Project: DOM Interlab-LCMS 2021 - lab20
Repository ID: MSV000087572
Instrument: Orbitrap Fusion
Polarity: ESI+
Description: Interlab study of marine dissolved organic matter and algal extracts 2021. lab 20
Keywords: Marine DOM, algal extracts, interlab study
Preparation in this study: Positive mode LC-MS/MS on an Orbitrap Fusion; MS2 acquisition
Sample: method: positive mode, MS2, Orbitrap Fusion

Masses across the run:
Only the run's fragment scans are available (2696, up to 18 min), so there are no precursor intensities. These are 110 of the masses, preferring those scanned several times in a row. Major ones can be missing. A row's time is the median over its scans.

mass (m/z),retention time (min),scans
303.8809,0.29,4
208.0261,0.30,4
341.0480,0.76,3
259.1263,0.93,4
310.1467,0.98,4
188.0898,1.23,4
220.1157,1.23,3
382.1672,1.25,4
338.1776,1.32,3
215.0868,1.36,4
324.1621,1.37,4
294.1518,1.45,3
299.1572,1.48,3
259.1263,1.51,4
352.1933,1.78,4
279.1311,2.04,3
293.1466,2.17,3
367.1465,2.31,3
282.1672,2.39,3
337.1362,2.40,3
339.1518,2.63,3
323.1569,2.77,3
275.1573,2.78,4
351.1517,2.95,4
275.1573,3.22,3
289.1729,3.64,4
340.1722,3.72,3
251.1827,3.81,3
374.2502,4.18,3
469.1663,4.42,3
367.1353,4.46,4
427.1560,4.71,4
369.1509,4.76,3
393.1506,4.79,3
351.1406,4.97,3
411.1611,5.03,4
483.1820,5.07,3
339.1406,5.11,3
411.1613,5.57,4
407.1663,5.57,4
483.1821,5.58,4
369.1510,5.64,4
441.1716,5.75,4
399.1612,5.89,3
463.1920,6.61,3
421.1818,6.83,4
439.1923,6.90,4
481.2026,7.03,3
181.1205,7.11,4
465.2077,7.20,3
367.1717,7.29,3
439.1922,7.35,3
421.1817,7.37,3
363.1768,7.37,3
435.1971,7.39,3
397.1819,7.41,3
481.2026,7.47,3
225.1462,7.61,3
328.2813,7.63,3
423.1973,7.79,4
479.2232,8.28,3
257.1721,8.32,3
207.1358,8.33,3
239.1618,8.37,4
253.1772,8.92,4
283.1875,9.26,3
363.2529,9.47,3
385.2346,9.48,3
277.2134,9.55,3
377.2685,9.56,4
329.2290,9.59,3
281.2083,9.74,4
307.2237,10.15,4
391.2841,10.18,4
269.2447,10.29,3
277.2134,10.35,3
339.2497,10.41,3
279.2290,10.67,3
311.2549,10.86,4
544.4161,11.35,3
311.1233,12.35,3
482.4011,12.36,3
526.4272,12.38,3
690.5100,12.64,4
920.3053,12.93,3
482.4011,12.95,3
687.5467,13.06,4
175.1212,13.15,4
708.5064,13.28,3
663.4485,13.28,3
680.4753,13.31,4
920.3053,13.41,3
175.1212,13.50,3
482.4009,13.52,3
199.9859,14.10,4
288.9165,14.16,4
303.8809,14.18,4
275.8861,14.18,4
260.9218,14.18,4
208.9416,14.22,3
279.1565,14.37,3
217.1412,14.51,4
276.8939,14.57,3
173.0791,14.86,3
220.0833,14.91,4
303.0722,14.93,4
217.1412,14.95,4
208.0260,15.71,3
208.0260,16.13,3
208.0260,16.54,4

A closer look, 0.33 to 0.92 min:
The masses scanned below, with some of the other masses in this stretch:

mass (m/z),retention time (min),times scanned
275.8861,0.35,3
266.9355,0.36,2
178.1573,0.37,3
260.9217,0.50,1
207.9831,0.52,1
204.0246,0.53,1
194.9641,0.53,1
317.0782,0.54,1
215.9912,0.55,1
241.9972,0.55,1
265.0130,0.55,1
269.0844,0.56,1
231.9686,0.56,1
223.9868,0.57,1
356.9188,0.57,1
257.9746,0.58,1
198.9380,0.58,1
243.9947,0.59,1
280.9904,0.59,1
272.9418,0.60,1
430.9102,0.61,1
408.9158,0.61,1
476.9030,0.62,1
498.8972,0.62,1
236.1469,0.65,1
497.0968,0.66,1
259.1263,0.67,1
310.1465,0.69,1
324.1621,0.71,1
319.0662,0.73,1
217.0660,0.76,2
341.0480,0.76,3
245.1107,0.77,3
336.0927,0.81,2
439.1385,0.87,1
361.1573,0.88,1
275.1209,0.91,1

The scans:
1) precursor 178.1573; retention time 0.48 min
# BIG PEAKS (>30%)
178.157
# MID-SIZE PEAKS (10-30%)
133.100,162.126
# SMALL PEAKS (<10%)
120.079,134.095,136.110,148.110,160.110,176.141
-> Ion C12H20N+, likely [M+H]+ of C12H19N; structure open. Confidence 0.98.
Ranked candidates for C12H19N [M+H]+:
2,6-Diisopropylaniline, CC(C)c1cccc(C(C)C)c1N, p=0.31
something else, p=0.69
Annotated peaks:
178.157: precursor
162.126: C11H16N+ loss of CH4
148.110: C10H14N+ loss of C2H6
136.110: C9H14N+ loss of C3H6
134.095: C9H12N+ loss of C3H8
133.100: C10H13+ loss of C2H7N
120.079: C8H10N+ loss of C4H10

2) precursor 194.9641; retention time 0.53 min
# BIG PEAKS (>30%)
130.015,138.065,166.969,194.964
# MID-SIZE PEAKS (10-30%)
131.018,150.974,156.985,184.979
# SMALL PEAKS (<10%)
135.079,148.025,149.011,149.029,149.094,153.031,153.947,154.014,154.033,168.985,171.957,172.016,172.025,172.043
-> Probably not a sample metabolite as such: calcium adduct ion, CaC6H5NO2S+. Confidence 0.57.

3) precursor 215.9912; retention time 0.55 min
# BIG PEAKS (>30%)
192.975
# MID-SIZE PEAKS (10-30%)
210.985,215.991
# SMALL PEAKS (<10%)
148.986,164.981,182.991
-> Reads as inorganic or metal-containing ion. Confidence 0.80.

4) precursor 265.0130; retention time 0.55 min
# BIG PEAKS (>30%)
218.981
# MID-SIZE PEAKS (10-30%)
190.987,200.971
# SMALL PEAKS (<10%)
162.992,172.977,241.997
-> Reads as metal adduct ion. Confidence 0.66.

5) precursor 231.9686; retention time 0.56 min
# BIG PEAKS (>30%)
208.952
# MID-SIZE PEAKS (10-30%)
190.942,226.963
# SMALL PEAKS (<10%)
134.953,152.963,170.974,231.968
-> Reads as inorganic or metal-containing ion. Confidence 0.80.

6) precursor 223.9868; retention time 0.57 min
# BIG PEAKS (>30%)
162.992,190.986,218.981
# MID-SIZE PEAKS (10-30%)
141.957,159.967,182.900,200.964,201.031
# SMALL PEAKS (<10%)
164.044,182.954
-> Reads as inorganic or metal-containing ion. A better scan would help confirm this. Confidence 0.78.

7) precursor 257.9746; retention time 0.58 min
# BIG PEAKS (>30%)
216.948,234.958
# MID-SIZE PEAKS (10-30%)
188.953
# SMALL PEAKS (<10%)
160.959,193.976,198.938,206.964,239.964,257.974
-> Reads as inorganic or metal-containing ion. Confidence 0.80.

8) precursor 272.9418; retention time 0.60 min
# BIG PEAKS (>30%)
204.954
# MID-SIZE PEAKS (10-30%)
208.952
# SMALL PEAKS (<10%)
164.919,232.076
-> Reads as inorganic or metal-containing ion. Confidence 0.80.

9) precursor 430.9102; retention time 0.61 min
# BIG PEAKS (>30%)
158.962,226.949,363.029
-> Reads as salt cluster ion. Confidence 0.65.

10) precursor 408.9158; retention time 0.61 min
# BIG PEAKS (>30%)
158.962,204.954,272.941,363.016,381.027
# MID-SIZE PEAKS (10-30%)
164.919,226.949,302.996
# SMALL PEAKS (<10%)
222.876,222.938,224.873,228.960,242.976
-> Reads as inorganic or metal-containing ion. Confidence 0.80.

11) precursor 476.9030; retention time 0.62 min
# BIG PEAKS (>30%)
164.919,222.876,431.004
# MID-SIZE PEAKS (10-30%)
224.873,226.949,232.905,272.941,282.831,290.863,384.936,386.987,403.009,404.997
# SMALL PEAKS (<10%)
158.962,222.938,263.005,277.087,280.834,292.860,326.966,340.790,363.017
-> Reads as inorganic or metal-containing ion. Confidence 0.65.

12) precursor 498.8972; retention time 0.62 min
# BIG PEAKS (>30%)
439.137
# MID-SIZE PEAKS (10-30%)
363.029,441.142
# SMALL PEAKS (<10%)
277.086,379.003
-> Reads as salt cluster ion. A better scan would help confirm this. Confidence 0.78.

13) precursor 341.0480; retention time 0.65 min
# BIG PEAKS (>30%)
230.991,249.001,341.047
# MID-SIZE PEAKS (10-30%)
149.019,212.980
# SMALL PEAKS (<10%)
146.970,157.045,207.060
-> Tentatively O=S(=O)(O)CC1OC(OCC(O)CO)C(O)C(O)C1O or a related isomer (C9H18O10S, [M+Na]+). Confidence 0.51.
Ranked candidates for C9H18O10S [M+Na]+:
O=S(=O)(O)CC1OC(OCC(O)CO)C(O)C(O)C1O, p=0.42
O=S(=O)(O)CC1OC(OC(CO)CO)C(O)C(O)C1O, p=0.31
something else, p=0.27
Annotated peaks:
341.047: precursor
249.001: C6H10NaO7S+ loss of C3H8O3
146.970: C2H4NaO4S+ loss of C7H14O6

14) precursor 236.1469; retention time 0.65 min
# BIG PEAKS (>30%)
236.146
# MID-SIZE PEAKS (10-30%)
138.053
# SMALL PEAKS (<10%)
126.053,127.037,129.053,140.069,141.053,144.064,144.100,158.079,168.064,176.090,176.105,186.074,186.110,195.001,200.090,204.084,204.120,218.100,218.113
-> Small ions: 144.100 C7H14NO2+.

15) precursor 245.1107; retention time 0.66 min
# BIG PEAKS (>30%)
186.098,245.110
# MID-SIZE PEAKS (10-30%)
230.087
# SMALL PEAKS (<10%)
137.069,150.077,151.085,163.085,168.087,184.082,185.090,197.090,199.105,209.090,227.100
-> [M+H]+ of C10H16N2O5, probably Palythine, COC1=C(NCC(=O)O)CC(O)(CO)CC1=N. Confidence 0.79. Class: Carboxylic acids and derivatives.
Ranked candidates for C10H16N2O5 [M+H]+:
Palythine, COC1=C(NCC(=O)O)CC(O)(CO)CC1=N, p=0.79
something else, p=0.21
Annotated peaks:
245.110: precursor
230.087: C9H14N2O5+•
227.100: C10H15N2O4+ loss of H2O
209.090: C10H13N2O3+ loss of 2 H2O
199.105: C9H15N2O3+ loss of CH2O2
197.090: C9H13N2O3+ loss of CH4O2
184.082: C8H12N2O3+•
151.085: C8H11N2O+ loss of C2H6O4
137.069: C7H9N2O+ loss of C3H8O4

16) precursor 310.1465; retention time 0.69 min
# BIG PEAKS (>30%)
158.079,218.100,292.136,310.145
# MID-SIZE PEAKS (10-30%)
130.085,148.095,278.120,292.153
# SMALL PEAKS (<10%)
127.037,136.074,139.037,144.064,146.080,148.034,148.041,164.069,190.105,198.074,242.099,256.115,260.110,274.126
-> Composition C12H24NO8+; not identified further. Confidence 1.00.
Annotated peaks:
310.145: precursor
292.136: C12H22NO7+ loss of H2O
278.120: C11H20NO7+ loss of CH4O
274.126: C12H20NO6+ loss of 2 H2O
260.110: C11H18NO6+
256.115: C12H18NO5+ loss of 3 H2O
242.099: C11H16NO5+
218.100: C9H16NO5+ loss of C3H8O3
198.074: C9H12NO4+
190.105: C8H16NO4+ loss of C4H8O4
164.069: C9H10NO2+
158.079: C7H12NO3+ loss of C5H12O5
148.095: C6H14NO3+ loss of C6H10O5
146.080: C6H12NO3+ loss of C6H12O5
144.064: C6H10NO3+ loss of C6H14O5
139.037: C7H7O3+
136.074: C8H10NO+
130.085: C6H12NO2+ loss of C6H12O6
127.037: C6H7O3+

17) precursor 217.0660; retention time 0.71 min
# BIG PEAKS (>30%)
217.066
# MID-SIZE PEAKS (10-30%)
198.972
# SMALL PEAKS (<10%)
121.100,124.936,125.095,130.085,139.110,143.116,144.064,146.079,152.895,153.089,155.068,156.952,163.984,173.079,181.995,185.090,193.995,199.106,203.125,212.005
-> Tentative composition C7H14NaO6+. The call may need more than this one scan.

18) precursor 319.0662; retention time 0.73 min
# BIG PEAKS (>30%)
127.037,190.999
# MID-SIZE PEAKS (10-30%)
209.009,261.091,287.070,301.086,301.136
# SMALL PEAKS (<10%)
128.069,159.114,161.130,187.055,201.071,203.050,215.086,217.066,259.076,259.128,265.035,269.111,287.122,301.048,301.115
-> Comes out with scan 13, and together they fit one molecule, C9H18O10S, as [M+Na]+ there and [M+H]+ here. That would make the ion C9H19O10S+.
Ranked candidates for C9H18O10S [M+H]+:
O=S(=O)(O)CC1OC(OCC(O)CO)C(O)C(O)C1O, p=0.16
O=S(=O)(O)CC1OC(OC(CO)CO)C(O)C(O)C1O, p=0.05
something else, p=0.79
Annotated peaks:
265.035: C9H13O7S+ loss of 3 H2O
209.009: C6H9O6S+
190.999: C6H7O5S+
127.037: C6H7O3+

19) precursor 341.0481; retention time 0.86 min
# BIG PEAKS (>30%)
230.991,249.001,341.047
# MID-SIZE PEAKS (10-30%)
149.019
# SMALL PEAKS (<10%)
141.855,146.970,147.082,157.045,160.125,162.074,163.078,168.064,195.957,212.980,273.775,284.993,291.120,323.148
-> Tentatively O=S(=O)(O)CC1OC(OCC(O)CO)C(O)C(O)C1O or a related isomer (C9H18O10S, [M+Na]+). Confidence 0.50.
Ranked candidates for C9H18O10S [M+Na]+:
O=S(=O)(O)CC1OC(OCC(O)CO)C(O)C(O)C1O, p=0.42
O=S(=O)(O)CC1OC(OC(CO)CO)C(O)C(O)C1O, p=0.31
something else, p=0.27
Annotated peaks:
341.047: precursor
249.001: C6H10NaO7S+ loss of C3H8O3
157.045: C5H10NaO4+ loss of C4H8O6S
146.970: C2H4NaO4S+ loss of C7H14O6

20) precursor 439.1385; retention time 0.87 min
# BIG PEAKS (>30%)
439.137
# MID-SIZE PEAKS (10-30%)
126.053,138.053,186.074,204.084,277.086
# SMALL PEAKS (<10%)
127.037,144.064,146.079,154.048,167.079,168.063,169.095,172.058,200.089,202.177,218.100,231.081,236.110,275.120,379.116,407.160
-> Neutral losses: C6H10O5 to 277.086. Small ions: 169.095 C8H13N2O2+, 168.063 C8H10NO3+, 167.079 C8H11N2O2+, 154.048 C7H8NO3+, 146.079 C6H12NO3+, 144.064 C6H10NO3+, 138.053 C7H8NO2+, 127.037 C6H7O3+, 126.053 C6H8NO2+.

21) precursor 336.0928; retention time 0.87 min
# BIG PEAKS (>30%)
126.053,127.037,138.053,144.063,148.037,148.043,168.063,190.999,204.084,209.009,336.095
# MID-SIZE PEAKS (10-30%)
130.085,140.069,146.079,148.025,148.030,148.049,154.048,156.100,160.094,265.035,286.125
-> This mass peaks at the same time as that of scan 13, and together they fit one molecule, C9H18O10S, as [M+Na]+ there and [M+NH4]+ here. So this ion is probably C9H22NO10S+.
Annotated peaks:
336.095: precursor
265.035: C9H13O7S+
209.009: C6H9O6S+
204.084: C8H14NO5+
190.999: C6H7O5S+
168.063: C8H10NO3+
160.094: C7H14NO3+
156.100: C8H14NO2+
154.048: C7H8NO3+
148.049: C9H8O2+•
127.037: C6H7O3+

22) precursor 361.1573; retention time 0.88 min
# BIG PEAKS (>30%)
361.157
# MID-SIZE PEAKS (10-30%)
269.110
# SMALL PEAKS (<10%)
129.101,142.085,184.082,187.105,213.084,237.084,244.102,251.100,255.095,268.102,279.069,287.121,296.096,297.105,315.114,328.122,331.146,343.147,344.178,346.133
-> Ion C15H25N2O8+, likely [M+H]+ of C15H24N2O8; structure open. Confidence 0.93.
Annotated peaks:
361.157: precursor
346.133: C14H22N2O8+•
331.146: C14H23N2O7+ loss of CH2O
328.122: C14H20N2O7+•
315.114: C13H19N2O7+ loss of C2H6O
297.105: C13H17N2O6+
296.096: C13H16N2O6+•
287.121: C12H19N2O6+ loss of C3H6O2
269.110: C12H17N2O5+ loss of C3H8O3
268.102: C12H16N2O5+•
255.095: C11H15N2O5+ loss of C4H10O3
251.100: C12H15N2O4+
244.102: C10H16N2O5+•
213.084: C9H13N2O4+ loss of C6H12O4
187.105: C8H15N2O3+ loss of C7H10O5
184.082: C8H12N2O3+•
142.085: C7H12NO2+
129.101: C6H13N2O+

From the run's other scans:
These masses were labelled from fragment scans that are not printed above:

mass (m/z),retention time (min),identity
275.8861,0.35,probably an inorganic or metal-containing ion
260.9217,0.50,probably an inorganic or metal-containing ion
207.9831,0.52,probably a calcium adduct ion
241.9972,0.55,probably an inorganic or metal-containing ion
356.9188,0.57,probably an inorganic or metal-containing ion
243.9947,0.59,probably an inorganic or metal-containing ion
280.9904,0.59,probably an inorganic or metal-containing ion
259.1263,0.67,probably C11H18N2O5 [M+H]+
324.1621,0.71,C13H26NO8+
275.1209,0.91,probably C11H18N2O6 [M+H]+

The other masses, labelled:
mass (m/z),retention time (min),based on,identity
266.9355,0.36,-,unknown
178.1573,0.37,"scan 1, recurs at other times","probably C12H19N [M+H]+ (perhaps background, or a peak's tail)"
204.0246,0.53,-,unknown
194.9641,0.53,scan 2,probably a calcium adduct ion
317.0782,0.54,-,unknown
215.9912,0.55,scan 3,probably an inorganic or metal-containing ion
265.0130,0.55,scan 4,probably a metal adduct ion
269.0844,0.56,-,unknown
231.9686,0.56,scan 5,probably an inorganic or metal-containing ion
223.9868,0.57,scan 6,probably an inorganic or metal-containing ion
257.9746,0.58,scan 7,probably an inorganic or metal-containing ion
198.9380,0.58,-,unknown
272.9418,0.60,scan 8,probably an inorganic or metal-containing ion
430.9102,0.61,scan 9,probably a salt cluster ion
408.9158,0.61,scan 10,probably an inorganic or metal-containing ion
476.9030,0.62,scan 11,probably an inorganic or metal-containing ion
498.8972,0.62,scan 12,probably a salt cluster ion
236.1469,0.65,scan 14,unknown
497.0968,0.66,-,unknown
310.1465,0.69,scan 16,C12H24NO8+
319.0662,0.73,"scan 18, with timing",probably [M+H]+ of the molecule that gives 341.0480 (tentatively O=S(=O)(O)CC1OC(OCC(O)CO)C(O)C(O)C1O or an isomer)
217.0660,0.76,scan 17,tentatively C7H14NaO6+
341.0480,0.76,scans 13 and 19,"tentatively O=S(=O)(O)CC1OC(OCC(O)CO)C(O)C(O)C1O or an isomer, C9H18O10S [M+Na]+"
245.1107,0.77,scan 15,"likely Palythine, C10H16N2O5 [M+H]+"
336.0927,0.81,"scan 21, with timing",probably [M+NH4]+ of the molecule that gives 341.0480 (tentatively O=S(=O)(O)CC1OC(OCC(O)CO)C(O)C(O)C1O or an isomer)
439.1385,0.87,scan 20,unknown
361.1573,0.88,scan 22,probably C15H24N2O8 [M+H]+

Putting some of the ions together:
- At 0.76 min, 3 masses probably come from one molecule, tentatively O=S(=O)(O)CC1OC(OCC(O)CO)C(O)C(O)C1O or an isomer (C9H18O10S): 341.0480 [M+Na]+, 319.0662 [M+H]+ and 336.0927 [M+NH4]+.